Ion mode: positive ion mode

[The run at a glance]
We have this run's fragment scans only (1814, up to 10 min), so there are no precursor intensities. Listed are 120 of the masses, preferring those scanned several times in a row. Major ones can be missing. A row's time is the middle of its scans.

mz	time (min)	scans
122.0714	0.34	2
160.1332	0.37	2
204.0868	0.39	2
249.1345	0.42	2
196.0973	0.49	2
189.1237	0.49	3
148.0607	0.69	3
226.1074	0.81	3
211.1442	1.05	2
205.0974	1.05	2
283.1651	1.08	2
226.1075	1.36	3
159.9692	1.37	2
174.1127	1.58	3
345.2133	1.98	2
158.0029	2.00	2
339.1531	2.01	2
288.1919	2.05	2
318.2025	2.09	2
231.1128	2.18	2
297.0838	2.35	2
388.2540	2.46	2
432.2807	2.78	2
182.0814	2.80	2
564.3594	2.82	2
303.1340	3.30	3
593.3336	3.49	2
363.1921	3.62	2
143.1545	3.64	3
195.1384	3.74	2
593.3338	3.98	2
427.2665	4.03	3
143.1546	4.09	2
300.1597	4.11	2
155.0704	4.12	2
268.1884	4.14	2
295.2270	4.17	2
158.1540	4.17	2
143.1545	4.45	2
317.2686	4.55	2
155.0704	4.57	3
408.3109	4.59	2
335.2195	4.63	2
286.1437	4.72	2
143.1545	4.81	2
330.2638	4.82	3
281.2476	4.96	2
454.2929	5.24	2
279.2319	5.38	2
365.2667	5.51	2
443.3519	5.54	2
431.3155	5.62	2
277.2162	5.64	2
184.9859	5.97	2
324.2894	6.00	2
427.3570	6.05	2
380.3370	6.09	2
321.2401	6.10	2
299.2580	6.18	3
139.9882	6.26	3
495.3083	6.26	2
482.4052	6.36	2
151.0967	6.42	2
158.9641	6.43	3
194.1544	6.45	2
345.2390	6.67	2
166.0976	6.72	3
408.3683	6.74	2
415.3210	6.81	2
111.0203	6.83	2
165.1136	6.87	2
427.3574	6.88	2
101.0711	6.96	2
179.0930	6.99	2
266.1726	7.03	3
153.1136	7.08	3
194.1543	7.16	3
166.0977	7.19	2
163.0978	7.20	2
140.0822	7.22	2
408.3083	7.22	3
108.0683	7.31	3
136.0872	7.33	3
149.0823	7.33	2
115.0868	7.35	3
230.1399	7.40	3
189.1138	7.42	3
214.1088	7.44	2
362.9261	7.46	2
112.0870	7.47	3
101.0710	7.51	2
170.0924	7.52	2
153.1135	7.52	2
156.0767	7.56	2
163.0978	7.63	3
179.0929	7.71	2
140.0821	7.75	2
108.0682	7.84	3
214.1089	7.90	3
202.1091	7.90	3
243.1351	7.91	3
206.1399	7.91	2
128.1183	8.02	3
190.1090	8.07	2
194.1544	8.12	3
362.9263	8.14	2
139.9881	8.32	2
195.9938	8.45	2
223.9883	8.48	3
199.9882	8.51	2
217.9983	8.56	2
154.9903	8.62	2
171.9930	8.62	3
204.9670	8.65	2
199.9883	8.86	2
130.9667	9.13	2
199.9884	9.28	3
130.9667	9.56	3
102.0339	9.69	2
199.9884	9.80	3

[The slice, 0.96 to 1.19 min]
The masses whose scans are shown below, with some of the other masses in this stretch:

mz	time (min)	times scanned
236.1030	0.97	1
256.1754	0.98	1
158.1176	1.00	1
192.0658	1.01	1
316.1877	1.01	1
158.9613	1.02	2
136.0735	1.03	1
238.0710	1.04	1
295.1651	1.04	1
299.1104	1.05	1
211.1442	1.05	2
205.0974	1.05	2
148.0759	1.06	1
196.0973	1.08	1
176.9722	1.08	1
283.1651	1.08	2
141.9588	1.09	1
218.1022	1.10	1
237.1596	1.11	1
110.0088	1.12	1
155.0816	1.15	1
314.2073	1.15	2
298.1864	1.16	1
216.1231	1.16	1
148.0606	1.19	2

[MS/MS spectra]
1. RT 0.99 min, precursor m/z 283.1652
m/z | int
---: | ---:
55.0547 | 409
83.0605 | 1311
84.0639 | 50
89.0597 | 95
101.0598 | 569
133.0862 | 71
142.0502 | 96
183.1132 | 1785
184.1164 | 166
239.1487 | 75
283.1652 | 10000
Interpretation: Best ion formula, uncertain: C14H23N2O4+.
Chance of each structure for C14H23N2O4 [M]+: Cc1n(CCCCC(=O)O)cc[n+]1CCCCC(=O)O (in silico) (0.16); none of these (0.84)
Annotated peaks: 55.0547 = C4H7+; 83.0605 = C4H7N2+; 101.0598 = C5H9O2+; 142.0502 = C6H8NO3+; 183.1132 = C9H15N2O2+; 283.1652 = precursor

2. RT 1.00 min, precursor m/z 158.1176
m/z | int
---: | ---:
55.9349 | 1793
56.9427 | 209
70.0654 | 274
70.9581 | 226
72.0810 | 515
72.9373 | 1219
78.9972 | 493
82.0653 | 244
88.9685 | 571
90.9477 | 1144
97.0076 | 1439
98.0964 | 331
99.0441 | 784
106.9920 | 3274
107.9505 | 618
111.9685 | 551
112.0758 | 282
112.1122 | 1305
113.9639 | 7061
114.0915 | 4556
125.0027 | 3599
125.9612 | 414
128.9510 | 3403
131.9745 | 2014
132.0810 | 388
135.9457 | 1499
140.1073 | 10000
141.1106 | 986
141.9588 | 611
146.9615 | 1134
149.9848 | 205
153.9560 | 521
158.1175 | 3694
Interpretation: Composition C8H16NO2+; not identified further. Much of the strong signal is not assigned to this ion.

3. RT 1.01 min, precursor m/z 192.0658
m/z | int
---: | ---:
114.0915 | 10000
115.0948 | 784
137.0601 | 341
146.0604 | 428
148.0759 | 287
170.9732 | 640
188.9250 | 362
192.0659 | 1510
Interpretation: Composition C10H10NO3+; not identified further. This scan alone may not settle the call. Much of the strong signal is not assigned to this ion.

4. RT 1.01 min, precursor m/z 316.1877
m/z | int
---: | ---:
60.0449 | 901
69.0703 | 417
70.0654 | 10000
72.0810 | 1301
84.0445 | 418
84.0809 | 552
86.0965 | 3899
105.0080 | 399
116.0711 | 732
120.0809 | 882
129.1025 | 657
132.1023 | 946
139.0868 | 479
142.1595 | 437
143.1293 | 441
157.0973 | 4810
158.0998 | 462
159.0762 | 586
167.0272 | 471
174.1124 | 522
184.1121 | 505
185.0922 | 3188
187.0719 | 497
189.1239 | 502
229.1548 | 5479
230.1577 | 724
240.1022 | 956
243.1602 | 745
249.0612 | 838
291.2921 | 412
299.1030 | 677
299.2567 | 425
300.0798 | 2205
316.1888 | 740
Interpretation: Tentatively Ser-Pro-Ile, CCC(C)C(NC(=O)C1CCCN1C(=O)C(N)CO)C(=O)O or a related isomer (C14H25N3O5, [M+H]+).
Annotated peaks: 60.0449 = C2H6NO+; 69.0703 = C5H9+; 70.0654 = C4H8N+; 72.0810 = C4H10N+; 84.0445 = C4H6NO+; 84.0809 = C5H10N+; 86.0965 = C5H12N+; 116.0711 = C5H10NO2+; 120.0809 = C8H10N+; 129.1025 = C6H13N2O+; 132.1023 = C6H14NO2+; 139.0868 = C7H11N2O+; 142.1595 = C9H20N+; 157.0973 = C7H13N2O2+; 159.0762 = C6H11N2O3+; 174.1124 = C8H16NO3+; 184.1121 = C13H14N+; 185.0922 = C8H13N2O3+; 187.0719 = C7H11N2O4+; 189.1239 = C8H17N2O3+; 229.1548 = C11H21N2O3+ loss of C3H5NO2; 243.1602 = C13H23O4+ loss of CH3N3O; 316.1888 = precursor

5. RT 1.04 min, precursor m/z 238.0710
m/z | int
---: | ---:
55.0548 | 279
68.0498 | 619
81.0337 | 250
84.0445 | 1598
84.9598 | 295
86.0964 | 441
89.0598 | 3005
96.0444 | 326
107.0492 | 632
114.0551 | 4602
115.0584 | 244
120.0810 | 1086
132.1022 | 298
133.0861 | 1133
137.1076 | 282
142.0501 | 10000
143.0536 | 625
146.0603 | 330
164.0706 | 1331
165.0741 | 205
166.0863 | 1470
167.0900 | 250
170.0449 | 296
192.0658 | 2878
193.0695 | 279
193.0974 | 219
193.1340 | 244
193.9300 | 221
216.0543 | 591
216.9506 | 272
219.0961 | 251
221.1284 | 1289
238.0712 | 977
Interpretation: Tentatively O=C(CN1C(=O)CCC1C(=O)O)c1ccco1 (C11H11NO5, [M+H]+). Class: Carboxylic acids and derivatives.
Chance of each structure for C11H11NO5 [M+H]+: O=C(CN1C(=O)CCC1C(=O)O)c1ccco1 (0.68); none of these (0.32)
Annotated peaks: 68.0498 = C4H6N+; 84.0445 = C4H6NO+; 107.0492 = C7H7O+; 114.0551 = C5H8NO2+; 120.0810 = C8H10N+; 142.0501 = C6H8NO3+ loss of C5H4O2; 164.0706 = C9H10NO2+ loss of C2H2O3; 166.0863 = C9H12NO2+ loss of C2O3; 192.0658 = C10H10NO3+ loss of CH2O2; 238.0712 = precursor

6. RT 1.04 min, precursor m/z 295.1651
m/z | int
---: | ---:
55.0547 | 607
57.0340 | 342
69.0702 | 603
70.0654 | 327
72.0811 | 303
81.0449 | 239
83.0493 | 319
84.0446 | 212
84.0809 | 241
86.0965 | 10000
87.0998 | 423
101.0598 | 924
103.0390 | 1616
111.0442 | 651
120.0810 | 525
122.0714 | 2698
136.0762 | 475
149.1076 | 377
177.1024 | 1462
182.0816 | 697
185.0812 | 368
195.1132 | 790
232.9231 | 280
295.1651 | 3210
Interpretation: Ion C15H23N2O4+, likely [M+H]+ of C15H22N2O4; structure open.
Chance of each structure for C15H22N2O4 [M+H]+: H-Leu-Tyr-OH, CC(C)CC(N)C(=O)NC(Cc1ccc(O)cc1)C(=O)O (0.17); Ile-Tyr, CCC(C)C(N)C(=O)NC(Cc1ccc(O)cc1)C(=O)O (0.10); none of these (0.73)
Annotated peaks: 55.0547 = C4H7+; 69.0702 = C5H9+; 86.0965 = C5H12N+; 101.0598 = C5H9O2+; 103.0390 = C4H7O3+; 111.0442 = C6H7O2+; 120.0810 = C8H10N+; 136.0762 = C8H10NO+; 177.1024 = C10H13N2O+; 182.0816 = C9H12NO3+; 195.1132 = C10H15N2O2+; 295.1651 = precursor

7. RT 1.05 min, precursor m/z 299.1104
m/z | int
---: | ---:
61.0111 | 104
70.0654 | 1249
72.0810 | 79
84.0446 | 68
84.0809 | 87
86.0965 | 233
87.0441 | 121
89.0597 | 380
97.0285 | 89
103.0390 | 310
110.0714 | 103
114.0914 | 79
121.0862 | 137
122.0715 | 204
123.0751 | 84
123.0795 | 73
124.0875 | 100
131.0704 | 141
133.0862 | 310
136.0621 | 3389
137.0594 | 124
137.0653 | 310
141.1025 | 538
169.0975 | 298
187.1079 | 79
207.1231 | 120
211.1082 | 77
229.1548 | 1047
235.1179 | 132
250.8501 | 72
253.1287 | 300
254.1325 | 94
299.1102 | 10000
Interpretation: By mass alone: 169.0975 C8H13N2O2+, 141.1025 C7H13N2O+, 136.0621 C5H6N5+, 133.0862 C6H13O3+, 122.0715 C6H8N3+, 103.0390 C4H7O3+, 89.0597 C4H9O2+, 86.0965 C5H12N+, 70.0654 C4H8N+.

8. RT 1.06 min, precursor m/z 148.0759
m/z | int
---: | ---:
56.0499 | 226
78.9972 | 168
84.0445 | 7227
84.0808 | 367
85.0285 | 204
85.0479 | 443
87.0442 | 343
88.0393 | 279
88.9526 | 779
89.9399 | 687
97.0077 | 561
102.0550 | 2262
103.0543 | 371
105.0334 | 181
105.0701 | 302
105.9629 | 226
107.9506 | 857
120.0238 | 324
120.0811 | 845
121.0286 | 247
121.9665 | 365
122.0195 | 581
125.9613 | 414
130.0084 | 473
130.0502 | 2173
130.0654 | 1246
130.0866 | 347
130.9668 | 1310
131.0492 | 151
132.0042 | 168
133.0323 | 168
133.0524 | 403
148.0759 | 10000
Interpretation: Ion C9H10NO+, likely [M+H]+ of C9H9NO; structure open.
Chance of each structure for C9H9NO [M+H]+: 3-methyl-2-oxindole, CC1C(O)=Nc2ccccc21 (0.13); none of these (0.87)
Annotated peaks: 84.0445 = C4H6NO+ loss of C5H4; 103.0543 = C8H7+ loss of CH3NO; 105.0701 = C8H9+ loss of HNCO; 120.0811 = C8H10N+ loss of CO; 130.0654 = C9H8N+ loss of H2O; 148.0759 = precursor

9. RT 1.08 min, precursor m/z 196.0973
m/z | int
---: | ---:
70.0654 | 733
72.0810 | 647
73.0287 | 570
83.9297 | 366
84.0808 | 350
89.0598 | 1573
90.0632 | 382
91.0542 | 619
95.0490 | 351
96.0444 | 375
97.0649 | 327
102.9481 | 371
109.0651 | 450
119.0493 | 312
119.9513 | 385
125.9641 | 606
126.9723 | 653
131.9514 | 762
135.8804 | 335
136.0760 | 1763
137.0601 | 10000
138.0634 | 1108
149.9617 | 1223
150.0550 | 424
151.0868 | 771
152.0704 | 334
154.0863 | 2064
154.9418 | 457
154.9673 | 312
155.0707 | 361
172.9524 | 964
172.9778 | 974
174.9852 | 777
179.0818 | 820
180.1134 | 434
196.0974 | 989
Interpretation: N-Acetyldopamine, CC(=O)NCCc1ccc(O)c(O)c1; C10H13NO3, [M+H]+. No standard was run.
Chance of each structure for C10H13NO3 [M+H]+: N-Acetyldopamine, CC(=O)NCCc1ccc(O)c(O)c1 (0.96); none of these (0.04)
Annotated peaks: 70.0654 = C4H8N+; 72.0810 = C4H10N+; 73.0287 = C3H5O2+; 89.0598 = C4H9O2+; 91.0542 = C7H7+ benzyl/tropylium; 109.0651 = C7H9O+ loss of C3H5NO2; 136.0760 = C8H10NO+ loss of C2H4O2; 137.0601 = C8H9O2+ (piece *CCc1ccc(O)c(O)c1); 150.0550 = C8H8NO2+ loss of C2H6O; 154.0863 = C8H12NO2+ loss of C2H2O; 196.0974 = precursor

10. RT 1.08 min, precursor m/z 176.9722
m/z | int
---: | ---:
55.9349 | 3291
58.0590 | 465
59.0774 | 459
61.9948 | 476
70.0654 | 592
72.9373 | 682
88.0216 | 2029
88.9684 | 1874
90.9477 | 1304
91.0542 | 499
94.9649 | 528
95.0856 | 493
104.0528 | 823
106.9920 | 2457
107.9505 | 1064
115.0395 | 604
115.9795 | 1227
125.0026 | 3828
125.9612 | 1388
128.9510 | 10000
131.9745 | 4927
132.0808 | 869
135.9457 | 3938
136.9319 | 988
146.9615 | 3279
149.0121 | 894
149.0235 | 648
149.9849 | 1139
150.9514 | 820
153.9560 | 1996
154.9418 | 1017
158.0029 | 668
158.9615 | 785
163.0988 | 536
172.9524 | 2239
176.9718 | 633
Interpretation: Likely inorganic or metal-containing ion.

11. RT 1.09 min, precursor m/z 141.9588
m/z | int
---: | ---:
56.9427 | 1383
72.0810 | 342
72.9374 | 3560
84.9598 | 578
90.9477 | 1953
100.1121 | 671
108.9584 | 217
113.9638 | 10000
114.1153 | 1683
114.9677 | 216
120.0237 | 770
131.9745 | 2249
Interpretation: Likely inorganic or metal-containing ion.

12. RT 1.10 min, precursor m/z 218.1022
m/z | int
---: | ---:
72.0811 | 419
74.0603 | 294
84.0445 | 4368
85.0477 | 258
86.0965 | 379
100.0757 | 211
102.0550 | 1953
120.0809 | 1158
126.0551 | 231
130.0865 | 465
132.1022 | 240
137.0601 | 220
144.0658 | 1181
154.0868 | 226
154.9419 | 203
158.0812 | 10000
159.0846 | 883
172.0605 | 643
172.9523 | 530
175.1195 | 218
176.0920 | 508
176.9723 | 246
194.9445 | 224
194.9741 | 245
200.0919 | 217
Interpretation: Tentatively 4-acetamido-5-ethoxy-5-oxopentanoic acid, CCOC(=O)C(CCC(=O)O)NC(C)=O (C9H15NO5, [M+H]+).
Chance of each structure for C9H15NO5 [M+H]+: 4-acetamido-5-ethoxy-5-oxopentanoic acid, CCOC(=O)C(CCC(=O)O)NC(C)=O (0.63); 2-(butanoylamino)pentanedioic acid, CCCC(=O)NC(CCC(=O)O)C(=O)O (0.04); 2-acetamido-5-ethoxy-5-oxopentanoic acid, CCOC(=O)CCC(NC(C)=O)C(=O)O (0.04); none of these (0.29)
Annotated peaks: 72.0811 = C4H10N+; 84.0445 = C4H6NO+; 102.0550 = C4H8NO2+; 120.0809 = C8H10N+; 130.0865 = C6H12NO2+ loss of C3H4O3; 144.0658 = C6H10NO3+ loss of C3H6O2; 158.0812 = C7H12NO3+ loss of C2H4O2; 172.0605 = C7H10NO4+ loss of C2H6O; 176.0920 = C7H14NO4+ loss of C2H2O

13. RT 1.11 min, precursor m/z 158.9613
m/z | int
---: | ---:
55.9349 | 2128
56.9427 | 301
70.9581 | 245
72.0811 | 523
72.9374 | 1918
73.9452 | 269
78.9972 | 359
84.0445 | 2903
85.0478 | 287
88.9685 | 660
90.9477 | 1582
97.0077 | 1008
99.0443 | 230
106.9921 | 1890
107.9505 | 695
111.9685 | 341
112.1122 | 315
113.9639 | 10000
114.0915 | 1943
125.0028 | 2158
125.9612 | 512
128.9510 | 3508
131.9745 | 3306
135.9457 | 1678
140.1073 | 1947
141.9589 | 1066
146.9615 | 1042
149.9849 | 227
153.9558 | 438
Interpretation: Likely salt cluster ion.

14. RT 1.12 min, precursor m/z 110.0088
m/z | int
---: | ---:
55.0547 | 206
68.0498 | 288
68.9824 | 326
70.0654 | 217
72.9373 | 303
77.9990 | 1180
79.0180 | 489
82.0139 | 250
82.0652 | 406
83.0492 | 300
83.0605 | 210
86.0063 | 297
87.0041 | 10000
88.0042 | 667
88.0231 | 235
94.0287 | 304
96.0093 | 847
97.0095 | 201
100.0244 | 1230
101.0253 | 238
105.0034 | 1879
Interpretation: Likely magnesium adduct ion: MgC3H4NO2+.

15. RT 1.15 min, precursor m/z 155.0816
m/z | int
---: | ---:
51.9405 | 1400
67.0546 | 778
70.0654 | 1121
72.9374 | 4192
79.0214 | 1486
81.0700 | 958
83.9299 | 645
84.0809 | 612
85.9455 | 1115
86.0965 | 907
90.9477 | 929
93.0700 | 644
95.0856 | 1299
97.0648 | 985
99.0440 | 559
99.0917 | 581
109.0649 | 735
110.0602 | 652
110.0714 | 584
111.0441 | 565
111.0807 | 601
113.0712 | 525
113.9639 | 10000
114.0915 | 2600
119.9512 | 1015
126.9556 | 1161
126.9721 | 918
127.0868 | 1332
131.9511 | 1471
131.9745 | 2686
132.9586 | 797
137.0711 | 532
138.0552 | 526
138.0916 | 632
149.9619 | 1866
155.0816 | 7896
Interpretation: Ion C7H11N2O2+, likely [M+H]+ of C7H10N2O2; structure open. Much of the strong signal is not assigned to this ion.

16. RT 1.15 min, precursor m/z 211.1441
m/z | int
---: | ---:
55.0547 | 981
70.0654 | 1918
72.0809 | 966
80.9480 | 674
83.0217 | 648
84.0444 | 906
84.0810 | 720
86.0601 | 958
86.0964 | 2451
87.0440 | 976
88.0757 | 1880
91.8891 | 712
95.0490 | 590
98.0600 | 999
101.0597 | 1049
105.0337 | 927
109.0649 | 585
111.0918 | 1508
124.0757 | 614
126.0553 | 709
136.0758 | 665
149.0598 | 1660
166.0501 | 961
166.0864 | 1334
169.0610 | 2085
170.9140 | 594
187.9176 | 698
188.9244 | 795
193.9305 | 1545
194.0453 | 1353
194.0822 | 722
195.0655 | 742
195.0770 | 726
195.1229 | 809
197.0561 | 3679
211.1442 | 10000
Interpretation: Best ion formula, uncertain: C11H19N2O2+.
Annotated peaks: 55.0547 = C4H7+; 70.0654 = C4H8N+; 72.0809 = C4H10N+; 84.0444 = C4H6NO+; 84.0810 = C5H10N+; 86.0601 = C4H8NO+; 86.0964 = C5H12N+; 87.0440 = C4H7O2+; 88.0757 = C4H10NO+; 95.0490 = C6H7O+; 98.0600 = C5H8NO+; 101.0597 = C5H9O2+; 105.0337 = C7H5O+; 109.0649 = C7H9O+; 111.0918 = C6H11N2+; 124.0757 = C7H10NO+ loss of C4H9NO; 126.0553 = C6H8NO2+ loss of C5H11N; 136.0758 = C8H10NO+ loss of C3H9NO; 166.0864 = C9H12NO2+ loss of C2H7N; 211.1442 = precursor

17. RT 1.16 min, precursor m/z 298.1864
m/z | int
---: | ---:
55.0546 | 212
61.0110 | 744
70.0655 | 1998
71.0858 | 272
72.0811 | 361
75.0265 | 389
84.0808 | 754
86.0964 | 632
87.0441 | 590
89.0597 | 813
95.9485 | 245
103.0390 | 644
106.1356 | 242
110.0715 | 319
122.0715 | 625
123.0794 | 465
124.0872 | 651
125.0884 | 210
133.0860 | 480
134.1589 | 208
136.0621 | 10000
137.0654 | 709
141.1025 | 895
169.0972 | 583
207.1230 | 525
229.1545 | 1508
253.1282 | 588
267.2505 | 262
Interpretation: Best ion formula, uncertain: C12H28NO7+. This spectrum alone may not be enough to confirm it. Much of the strong signal is not assigned to this ion.

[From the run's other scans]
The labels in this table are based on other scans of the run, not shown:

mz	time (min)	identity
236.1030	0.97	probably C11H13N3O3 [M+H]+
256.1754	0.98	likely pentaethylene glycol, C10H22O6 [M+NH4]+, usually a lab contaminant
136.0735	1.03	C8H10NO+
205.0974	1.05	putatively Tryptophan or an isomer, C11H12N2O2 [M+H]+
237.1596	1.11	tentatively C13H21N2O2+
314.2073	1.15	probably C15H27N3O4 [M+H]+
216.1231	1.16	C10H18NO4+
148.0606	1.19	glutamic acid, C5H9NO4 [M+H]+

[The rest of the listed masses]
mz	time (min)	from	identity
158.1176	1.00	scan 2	probably C8H16NO2+ (the spectrum may be mixed)
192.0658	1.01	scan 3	probably C10H10NO3+ (the spectrum may be mixed)
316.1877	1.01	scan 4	tentatively Ser-Pro-Ile or an isomer, C14H25N3O5 [M+H]+
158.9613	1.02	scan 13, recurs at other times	probably a salt cluster ion (perhaps background, or a peak's tail)
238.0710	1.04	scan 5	tentatively O=C(CN1C(=O)CCC1C(=O)O)c1ccco1, C11H11NO5 [M+H]+
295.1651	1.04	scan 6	probably C15H22N2O4 [M+H]+
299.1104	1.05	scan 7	no label
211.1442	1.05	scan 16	tentatively C11H19N2O2+
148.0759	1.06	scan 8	probably C9H9NO [M+H]+
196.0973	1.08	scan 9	N-Acetyldopamine, C10H13NO3 [M+H]+
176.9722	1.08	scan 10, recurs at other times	probably an inorganic or metal-containing ion (perhaps background, or a peak's tail)
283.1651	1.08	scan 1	tentatively C14H23N2O4+
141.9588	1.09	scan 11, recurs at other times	probably an inorganic or metal-containing ion (perhaps background, or a peak's tail)
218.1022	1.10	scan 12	tentatively 4-acetamido-5-ethoxy-5-oxopentanoic acid, C9H15NO5 [M+H]+
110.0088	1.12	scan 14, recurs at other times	probably a magnesium adduct ion (perhaps background, or a peak's tail)
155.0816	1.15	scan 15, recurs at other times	probably C7H10N2O2 [M+H]+ (the spectrum may be mixed) (perhaps background, or a peak's tail)
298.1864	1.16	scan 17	tentatively C12H28NO7+ (the spectrum may be mixed)